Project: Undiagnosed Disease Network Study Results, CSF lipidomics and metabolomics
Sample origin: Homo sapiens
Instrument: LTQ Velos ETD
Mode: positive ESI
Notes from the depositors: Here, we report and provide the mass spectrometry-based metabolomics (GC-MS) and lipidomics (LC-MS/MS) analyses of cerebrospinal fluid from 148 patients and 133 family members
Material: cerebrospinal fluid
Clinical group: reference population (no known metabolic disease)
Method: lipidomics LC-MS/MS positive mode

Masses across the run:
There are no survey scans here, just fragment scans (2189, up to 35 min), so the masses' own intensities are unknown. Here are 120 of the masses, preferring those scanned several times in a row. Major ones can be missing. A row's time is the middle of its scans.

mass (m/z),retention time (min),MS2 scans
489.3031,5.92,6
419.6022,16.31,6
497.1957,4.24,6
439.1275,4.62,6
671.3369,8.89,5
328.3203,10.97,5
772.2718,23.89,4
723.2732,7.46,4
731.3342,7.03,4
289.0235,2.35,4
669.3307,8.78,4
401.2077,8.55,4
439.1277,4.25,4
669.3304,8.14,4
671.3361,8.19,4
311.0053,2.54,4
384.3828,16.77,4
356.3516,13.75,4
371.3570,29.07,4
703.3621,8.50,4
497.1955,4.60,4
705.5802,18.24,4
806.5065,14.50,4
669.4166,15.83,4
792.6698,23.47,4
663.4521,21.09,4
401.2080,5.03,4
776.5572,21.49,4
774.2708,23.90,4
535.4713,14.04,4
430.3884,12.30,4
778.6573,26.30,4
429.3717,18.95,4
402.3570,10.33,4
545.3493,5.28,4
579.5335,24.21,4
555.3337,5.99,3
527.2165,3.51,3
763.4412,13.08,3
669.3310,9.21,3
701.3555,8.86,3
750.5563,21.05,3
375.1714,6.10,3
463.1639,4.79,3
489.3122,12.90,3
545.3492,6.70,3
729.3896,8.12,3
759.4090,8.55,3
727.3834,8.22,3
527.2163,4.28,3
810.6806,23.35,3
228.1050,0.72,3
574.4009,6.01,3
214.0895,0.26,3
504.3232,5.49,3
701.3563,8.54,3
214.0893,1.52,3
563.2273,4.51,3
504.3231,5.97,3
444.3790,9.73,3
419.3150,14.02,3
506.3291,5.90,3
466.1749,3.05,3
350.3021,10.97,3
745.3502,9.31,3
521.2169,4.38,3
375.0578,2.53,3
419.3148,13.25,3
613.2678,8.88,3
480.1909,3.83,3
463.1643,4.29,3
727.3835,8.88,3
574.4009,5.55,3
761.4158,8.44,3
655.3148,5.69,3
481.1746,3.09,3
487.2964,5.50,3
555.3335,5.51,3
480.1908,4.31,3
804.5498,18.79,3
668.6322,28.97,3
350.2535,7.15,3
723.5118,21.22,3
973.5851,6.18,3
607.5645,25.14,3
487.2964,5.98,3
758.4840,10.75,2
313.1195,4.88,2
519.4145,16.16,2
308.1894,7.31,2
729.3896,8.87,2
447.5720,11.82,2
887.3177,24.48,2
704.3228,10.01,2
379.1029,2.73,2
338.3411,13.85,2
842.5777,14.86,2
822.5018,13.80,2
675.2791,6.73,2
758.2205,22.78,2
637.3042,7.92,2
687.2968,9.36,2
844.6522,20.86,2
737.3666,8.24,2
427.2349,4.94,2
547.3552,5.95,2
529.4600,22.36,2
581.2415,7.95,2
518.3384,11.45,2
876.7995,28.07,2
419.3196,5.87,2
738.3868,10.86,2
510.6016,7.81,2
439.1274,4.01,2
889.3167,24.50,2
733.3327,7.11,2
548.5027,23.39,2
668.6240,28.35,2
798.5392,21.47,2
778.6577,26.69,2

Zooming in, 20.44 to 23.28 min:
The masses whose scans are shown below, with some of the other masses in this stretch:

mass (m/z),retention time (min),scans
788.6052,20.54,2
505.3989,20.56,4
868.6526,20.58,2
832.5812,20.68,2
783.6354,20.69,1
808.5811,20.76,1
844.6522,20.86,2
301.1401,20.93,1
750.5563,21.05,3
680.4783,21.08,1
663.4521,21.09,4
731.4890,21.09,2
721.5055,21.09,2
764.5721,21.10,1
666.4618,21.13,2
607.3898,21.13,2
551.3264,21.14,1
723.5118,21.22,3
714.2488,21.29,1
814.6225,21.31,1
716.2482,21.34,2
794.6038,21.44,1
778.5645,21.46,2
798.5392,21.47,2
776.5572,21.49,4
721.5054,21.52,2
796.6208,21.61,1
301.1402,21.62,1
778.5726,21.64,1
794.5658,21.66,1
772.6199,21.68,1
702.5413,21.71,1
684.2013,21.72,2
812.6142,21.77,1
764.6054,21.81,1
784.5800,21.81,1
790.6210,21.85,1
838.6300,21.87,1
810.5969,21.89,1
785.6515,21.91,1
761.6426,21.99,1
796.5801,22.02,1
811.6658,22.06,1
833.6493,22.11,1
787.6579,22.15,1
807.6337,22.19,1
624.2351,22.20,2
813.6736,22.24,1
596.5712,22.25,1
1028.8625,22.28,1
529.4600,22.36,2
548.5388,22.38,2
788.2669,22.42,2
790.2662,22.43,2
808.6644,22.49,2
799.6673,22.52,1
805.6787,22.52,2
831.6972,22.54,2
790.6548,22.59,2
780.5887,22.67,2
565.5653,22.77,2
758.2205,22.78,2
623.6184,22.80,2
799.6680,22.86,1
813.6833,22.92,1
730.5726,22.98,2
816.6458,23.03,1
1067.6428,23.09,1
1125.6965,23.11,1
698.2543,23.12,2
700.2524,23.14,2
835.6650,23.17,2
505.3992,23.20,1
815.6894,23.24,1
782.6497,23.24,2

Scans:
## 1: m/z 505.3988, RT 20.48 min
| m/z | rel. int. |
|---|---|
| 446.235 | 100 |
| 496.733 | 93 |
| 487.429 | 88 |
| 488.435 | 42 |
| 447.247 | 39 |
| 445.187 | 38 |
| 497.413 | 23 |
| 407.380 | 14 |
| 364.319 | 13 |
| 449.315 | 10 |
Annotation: Best ion formula, uncertain: C30H53N2O4+. A better scan would help confirm this.

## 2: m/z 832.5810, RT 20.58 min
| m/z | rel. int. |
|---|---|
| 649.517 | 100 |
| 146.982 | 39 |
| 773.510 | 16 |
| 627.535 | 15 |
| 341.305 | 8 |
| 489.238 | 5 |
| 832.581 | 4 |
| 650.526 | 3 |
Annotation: Tentatively the lipid PC 38:4 (C46H84NO8P, [M+Na]+).
Fragment ions: 146.982 C2H5NaO4P+ | 341.305 C21H41O3+ | 489.238 C25H39NaO6P+ | 627.535 C41H71O4+ | 773.510 C43H75NaO8P+ (loss of C3H9N) | 832.581 C46H84NNaO8P+ (precursor)

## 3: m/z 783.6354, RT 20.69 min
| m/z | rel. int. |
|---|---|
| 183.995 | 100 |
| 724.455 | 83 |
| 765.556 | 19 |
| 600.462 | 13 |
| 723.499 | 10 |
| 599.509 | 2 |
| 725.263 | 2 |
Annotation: C45H88N2O6P+; most likely C45H87N2O6P as [M+H]+. No structure assigned. A better scan would help confirm this.

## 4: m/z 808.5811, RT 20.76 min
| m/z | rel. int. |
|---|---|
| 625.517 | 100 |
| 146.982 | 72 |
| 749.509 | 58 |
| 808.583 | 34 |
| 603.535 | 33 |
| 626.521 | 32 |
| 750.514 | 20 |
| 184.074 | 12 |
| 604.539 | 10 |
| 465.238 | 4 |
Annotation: Ion formula C44H84NNaO8P+; adduct and structure open.
Fragment ions: 146.982 C2H5NaO4P+ | 603.535 C39H71O4+ | 749.509 C41H75NaO8P+ (loss of C3H9N) | 808.583 C44H84NNaO8P+ (precursor)

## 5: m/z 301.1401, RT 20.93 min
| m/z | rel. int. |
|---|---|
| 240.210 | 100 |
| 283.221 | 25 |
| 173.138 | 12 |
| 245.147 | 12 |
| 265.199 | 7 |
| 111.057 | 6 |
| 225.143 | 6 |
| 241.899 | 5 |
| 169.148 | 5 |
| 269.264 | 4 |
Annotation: Best ion formula, uncertain: C16H22NaO4+. A better scan would help confirm this.

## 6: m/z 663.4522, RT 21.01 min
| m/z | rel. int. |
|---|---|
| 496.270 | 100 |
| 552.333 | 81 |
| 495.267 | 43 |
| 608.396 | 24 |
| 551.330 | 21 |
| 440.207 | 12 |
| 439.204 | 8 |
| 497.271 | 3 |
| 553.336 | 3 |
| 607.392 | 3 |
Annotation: [M+H]+ of C42H63O4P, probably Tris(2,4-di-tert-butylphenyl)phosphate, CC(C)(C)c1ccc(OP(=O)(Oc2ccc(C(C)(C)C)cc2C(C)(C)C)Oc2ccc(C(C)(C)C)cc2C(C)(C)C)c(C(C)(C)C)c1.

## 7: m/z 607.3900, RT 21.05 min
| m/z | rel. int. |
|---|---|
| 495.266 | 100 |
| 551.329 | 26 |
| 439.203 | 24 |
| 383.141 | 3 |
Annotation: C38H56O4P+; most likely C38H55O4P as [M+H]+. No structure assigned.
Ranked candidates for C38H55O4P [M+H]+: CC(C)(C)c1ccc(OP(=O)(Oc2ccc(C(C)(C)C)cc2C(C)(C)C)Oc2ccc(C(C)(C)C)cc2C(C)(C)C)cc1 (in silico), p=16% | (2-tert-butylphenyl) bis(2,4-ditert-butylphenyl) phosphate, CC(C)(C)c1ccc(OP(=O)(Oc2ccccc2C(C)(C)C)Oc2ccc(C(C)(C)C)cc2C(C)(C)C)c(C(C)(C)C)c1, p=4% | none of these, p=80%
Fragment ions: 439.203 C26H32O4P+ | 495.266 C30H40O4P+ | 551.329 C34H48O4P+ (loss of C4H8)

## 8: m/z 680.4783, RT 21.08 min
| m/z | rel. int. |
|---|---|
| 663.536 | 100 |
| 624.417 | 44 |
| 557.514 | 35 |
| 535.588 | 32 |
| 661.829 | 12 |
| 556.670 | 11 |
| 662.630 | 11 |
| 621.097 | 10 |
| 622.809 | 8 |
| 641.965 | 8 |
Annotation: Best ion formula, uncertain: C42H67NO4P+. This ion alone may not settle the call.

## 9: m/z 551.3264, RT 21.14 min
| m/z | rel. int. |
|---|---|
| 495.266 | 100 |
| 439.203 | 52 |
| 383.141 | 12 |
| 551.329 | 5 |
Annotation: C34H48O4P+; most likely C34H47O4P as [M+H]+. No structure assigned.
Ranked candidates for C34H47O4P [M+H]+: bis(2,4-ditert-butylphenyl) phenyl phosphate, CC(C)(C)c1ccc(OP(=O)(Oc2ccccc2)Oc2ccc(C(C)(C)C)cc2C(C)(C)C)c(C(C)(C)C)c1, p=28% | CC(C)(C)c1ccc(OP(=O)(Oc2ccc(C(C)(C)C)cc2)Oc2ccc(C(C)(C)C)cc2C(C)(C)C)cc1 (in silico), p=3% | none of these, p=69%
Fragment ions: 383.141 C22H24O4P+ | 439.203 C26H32O4P+ | 495.266 C30H40O4P+ (loss of C4H8) | 551.329 C34H48O4P+ (precursor)

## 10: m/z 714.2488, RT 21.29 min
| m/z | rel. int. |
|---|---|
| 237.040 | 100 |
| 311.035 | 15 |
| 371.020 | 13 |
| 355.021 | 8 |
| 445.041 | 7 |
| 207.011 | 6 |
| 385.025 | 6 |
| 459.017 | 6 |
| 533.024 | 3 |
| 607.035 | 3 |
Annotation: Ranked ion formulas (unconfirmed): C34H40N3O14+, score 0.13.

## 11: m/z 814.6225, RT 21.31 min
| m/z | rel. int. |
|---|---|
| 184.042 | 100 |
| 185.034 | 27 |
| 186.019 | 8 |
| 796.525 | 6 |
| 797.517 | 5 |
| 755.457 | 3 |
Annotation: Best ion formula, uncertain: C46H87NO8P+. What was isolated is the M+2 isotope of that ion.

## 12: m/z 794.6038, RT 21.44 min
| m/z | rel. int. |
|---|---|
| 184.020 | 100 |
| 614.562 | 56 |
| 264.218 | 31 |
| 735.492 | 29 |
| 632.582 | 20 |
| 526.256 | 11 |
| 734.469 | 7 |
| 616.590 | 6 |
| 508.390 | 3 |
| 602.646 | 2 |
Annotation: Best ion formula, uncertain: C46H85NO7P+. A better scan would help confirm this. Much of the strong signal is not assigned to this ion.

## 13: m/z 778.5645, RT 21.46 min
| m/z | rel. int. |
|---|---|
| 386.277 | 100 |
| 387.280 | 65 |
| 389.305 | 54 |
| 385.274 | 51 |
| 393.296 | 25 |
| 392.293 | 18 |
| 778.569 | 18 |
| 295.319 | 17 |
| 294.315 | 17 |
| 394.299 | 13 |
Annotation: Not annotated.

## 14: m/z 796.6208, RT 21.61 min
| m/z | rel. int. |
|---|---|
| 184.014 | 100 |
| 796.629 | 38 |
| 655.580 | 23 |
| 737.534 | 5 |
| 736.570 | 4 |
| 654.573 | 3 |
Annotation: Best ion formula, uncertain: C46H87NO7P+. A better scan would help confirm this.
Fragment ions: 655.580 C40H80O4P+ | 796.629 C46H87NO7P+ (precursor)

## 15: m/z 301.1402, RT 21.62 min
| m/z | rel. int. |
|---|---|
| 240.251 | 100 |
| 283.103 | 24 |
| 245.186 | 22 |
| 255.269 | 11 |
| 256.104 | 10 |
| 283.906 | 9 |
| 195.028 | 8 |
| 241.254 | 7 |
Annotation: Best ion formula, uncertain: C16H22NaO4+. A better scan would help confirm this.

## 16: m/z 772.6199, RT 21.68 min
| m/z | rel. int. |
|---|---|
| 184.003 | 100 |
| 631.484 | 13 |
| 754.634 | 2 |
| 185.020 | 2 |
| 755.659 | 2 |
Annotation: Best ion formula, uncertain: C44H87NO7P+.

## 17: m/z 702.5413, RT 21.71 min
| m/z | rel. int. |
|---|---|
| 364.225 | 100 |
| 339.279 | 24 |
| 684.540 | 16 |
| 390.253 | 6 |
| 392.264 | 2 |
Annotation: Best ion formula, uncertain: C39H77NO7P+. A better scan would help confirm this.
Fragment ions: 364.225 C17H35NO5P+

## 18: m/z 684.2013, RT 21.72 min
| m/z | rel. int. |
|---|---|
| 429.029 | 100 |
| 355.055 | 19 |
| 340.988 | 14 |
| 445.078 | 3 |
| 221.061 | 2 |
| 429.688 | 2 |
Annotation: Likely siloxane background ion. A better scan would help confirm this.

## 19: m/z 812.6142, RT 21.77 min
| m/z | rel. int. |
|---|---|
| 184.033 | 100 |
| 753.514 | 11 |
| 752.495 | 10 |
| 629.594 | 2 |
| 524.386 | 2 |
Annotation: Best ion formula, uncertain: C46H87NO8P+. A better scan would help confirm this.

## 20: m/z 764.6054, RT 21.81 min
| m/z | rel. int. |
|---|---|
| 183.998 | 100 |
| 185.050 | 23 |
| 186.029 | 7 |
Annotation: Best ion formula, uncertain: C42H85NO8P+. What was isolated is the M+2 isotope of that ion.

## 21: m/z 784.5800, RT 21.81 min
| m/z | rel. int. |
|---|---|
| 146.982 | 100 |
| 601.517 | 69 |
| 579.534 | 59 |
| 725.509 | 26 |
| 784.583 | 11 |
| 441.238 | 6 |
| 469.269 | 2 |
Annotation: Best ion formula, uncertain: C42H84NNaO8P+.
Fragment ions: 146.982 C2H5NaO4P+ | 441.238 C21H39NaO6P+ | 579.534 C37H71O4+ | 725.509 C39H75NaO8P+ (loss of C3H9N) | 784.583 C42H84NNaO8P+ (precursor)

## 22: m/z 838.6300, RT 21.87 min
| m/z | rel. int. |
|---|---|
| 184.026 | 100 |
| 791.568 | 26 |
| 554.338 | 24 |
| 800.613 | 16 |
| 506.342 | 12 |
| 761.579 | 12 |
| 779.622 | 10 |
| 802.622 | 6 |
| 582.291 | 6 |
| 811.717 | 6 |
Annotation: Best ion formula, uncertain: C48H89NO8P+.

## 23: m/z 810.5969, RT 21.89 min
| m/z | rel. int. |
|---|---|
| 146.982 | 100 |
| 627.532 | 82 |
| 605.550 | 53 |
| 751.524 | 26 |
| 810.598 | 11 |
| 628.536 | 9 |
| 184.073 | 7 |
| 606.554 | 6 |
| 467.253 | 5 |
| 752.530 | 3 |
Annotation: Ion formula C44H86NNaO8P+; adduct and structure open. A better scan would help confirm this.
Fragment ions: 146.982 C2H5NaO4P+ | 467.253 C23H41NaO6P+ | 605.550 C39H73O4+ | 627.532 C39H72NaO4+ | 751.524 C41H77NaO8P+ (loss of C3H9N) | 810.598 C44H86NNaO8P+ (precursor)

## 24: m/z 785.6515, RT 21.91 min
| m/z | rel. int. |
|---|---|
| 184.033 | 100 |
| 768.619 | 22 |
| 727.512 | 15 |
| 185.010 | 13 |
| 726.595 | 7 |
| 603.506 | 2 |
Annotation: Best ion formula, uncertain: C45H90N2O6P+. Much of the strong signal is not assigned to this ion.

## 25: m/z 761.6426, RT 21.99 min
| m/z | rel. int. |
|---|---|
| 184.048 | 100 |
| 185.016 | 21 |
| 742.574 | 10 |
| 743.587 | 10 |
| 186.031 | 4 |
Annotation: Best ion formula, uncertain: C43H88N2O6P+. What was isolated is the M+2 isotope of that ion.

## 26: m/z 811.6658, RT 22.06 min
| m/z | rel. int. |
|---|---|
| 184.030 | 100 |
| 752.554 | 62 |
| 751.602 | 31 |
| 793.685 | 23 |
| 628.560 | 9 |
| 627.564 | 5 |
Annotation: Tentatively the lipid SM 42:3;O2 (C47H91N2O6P, [M+H]+). A better scan would help confirm this.
Fragment ions: 751.602 C45H84O6P+ (loss of C2H8N2)

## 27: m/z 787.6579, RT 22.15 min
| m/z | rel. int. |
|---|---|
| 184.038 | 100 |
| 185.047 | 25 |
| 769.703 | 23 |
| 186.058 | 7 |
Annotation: Best ion formula, uncertain: C45H90N2O6P+. What was isolated is the M+2 isotope of that ion.

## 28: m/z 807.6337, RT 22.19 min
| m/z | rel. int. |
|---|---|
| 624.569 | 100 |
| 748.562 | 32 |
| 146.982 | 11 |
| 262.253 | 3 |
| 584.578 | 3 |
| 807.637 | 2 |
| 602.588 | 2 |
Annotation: Tentatively the lipid SM 40:2;O2 (C45H89N2O6P, [M+Na]+).
Fragment ions: 146.982 C2H5NaO4P+ | 748.562 C42H80NNaO6P+ (loss of C3H9N) | 807.637 C45H89N2NaO6P+ (precursor)

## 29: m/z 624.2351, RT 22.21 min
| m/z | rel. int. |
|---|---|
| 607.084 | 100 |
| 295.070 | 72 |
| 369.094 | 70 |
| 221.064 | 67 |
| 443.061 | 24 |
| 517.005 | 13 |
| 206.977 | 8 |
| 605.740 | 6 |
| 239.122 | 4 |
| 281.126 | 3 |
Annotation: Likely siloxane background ion. A better scan would help confirm this.

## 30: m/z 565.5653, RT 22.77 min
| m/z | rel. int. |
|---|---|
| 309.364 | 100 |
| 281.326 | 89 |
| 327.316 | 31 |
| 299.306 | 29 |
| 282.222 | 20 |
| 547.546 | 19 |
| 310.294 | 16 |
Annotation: Best ion formula, uncertain: C36H73N2O2+. Much of the strong signal is not assigned to this ion.

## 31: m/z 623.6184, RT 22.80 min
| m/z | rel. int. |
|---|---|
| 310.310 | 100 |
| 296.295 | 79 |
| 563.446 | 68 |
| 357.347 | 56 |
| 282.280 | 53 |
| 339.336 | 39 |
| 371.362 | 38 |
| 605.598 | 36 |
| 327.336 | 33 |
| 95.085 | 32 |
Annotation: Likely inorganic or metal-containing ion. A better scan would help confirm this.

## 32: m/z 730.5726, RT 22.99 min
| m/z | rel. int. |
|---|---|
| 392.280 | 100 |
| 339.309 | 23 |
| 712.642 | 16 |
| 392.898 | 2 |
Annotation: Ion formula C41H81NO7P+; adduct and structure open. A better scan would help confirm this.
Fragment ions: 392.280 C23H38NO4+

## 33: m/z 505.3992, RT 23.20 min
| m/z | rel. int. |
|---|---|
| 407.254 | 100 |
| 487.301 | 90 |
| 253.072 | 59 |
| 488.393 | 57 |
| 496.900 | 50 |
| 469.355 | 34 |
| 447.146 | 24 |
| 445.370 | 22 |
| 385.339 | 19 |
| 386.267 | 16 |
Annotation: Best ion formula, uncertain: C30H53N2O4+. A better scan would help confirm this.

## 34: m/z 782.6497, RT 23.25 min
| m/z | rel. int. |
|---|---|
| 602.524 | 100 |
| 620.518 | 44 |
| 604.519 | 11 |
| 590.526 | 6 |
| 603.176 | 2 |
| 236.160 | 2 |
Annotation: Ion formula C46H88NO8+; adduct and structure open. A better scan would help confirm this.

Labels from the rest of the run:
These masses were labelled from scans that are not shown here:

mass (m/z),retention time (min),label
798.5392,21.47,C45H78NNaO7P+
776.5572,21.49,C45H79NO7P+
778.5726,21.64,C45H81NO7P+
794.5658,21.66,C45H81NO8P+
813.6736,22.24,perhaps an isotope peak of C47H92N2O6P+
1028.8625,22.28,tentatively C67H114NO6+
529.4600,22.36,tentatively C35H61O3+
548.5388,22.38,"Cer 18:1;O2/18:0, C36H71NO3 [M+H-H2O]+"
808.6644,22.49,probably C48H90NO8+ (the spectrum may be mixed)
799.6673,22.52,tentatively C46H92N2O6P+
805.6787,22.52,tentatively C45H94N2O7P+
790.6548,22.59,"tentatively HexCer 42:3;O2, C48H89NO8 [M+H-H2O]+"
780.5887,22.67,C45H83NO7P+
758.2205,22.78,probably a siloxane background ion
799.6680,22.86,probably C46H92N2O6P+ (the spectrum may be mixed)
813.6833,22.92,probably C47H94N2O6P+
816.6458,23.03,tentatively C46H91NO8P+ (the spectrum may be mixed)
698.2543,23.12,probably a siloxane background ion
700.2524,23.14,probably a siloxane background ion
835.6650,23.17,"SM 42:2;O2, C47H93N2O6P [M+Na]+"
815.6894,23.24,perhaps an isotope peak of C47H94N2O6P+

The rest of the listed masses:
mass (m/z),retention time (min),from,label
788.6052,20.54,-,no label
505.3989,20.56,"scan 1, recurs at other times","tentatively C30H53N2O4+ (perhaps background, or a peak's tail)"
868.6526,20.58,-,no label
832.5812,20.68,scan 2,"tentatively PC 38:4, C46H84NO8P [M+Na]+"
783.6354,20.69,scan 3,probably C45H87N2O6P [M+H]+
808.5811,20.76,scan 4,C44H84NNaO8P+
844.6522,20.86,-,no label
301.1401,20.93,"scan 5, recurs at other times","tentatively C16H22NaO4+ (perhaps background, or a peak's tail)"
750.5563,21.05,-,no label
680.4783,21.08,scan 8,tentatively C42H67NO4P+
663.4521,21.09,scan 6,"likely Tris(2,4-di-tert-butylphenyl)phosphate, C42H63O4P [M+H]+, usually a lab contaminant"
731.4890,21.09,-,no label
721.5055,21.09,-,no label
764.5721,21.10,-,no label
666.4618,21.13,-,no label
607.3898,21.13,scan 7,probably C38H55O4P [M+H]+
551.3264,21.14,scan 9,probably C34H47O4P [M+H]+
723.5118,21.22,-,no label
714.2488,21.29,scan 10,no label
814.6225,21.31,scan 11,perhaps an isotope peak of C46H87NO8P+
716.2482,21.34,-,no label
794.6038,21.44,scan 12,tentatively C46H85NO7P+ (the spectrum may be mixed)
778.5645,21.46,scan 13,no label
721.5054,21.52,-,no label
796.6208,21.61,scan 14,tentatively C46H87NO7P+
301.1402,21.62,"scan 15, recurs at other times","tentatively C16H22NaO4+ (perhaps background, or a peak's tail)"
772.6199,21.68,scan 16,tentatively C44H87NO7P+
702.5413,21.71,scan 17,tentatively C39H77NO7P+
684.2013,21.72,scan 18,probably a siloxane background ion
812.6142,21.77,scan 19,tentatively C46H87NO8P+
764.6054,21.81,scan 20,perhaps an isotope peak of C42H85NO8P+
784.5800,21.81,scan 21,tentatively C42H84NNaO8P+
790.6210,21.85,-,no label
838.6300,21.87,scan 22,tentatively C48H89NO8P+
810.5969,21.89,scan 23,probably C44H86NNaO8P+
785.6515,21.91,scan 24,tentatively C45H90N2O6P+ (the spectrum may be mixed)
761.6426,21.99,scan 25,perhaps an isotope peak of C43H88N2O6P+
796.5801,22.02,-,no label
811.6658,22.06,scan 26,"tentatively SM 42:3;O2, C47H91N2O6P [M+H]+"
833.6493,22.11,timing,probably [M+Na]+ of the molecule that gives 811.6658 (tentatively SM 42:3;O2)
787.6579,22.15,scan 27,perhaps an isotope peak of C45H90N2O6P+
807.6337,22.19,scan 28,"tentatively SM 40:2;O2, C45H89N2O6P [M+Na]+"
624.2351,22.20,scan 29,probably a siloxane background ion
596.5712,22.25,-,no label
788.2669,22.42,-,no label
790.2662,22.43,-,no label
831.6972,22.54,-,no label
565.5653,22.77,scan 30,tentatively C36H73N2O2+ (the spectrum may be mixed)
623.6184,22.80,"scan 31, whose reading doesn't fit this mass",no label
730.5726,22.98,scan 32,probably C41H81NO7P+
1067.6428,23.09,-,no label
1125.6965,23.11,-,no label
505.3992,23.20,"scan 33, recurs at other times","tentatively C30H53N2O4+ (perhaps background, or a peak's tail)"
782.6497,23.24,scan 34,probably C46H88NO8+

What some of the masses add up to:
- At 22.06 min, 2 masses probably come from one molecule, tentatively SM 42:3;O2 (C47H91N2O6P): 811.6658 [M+H]+ and 833.6493 [M+Na]+.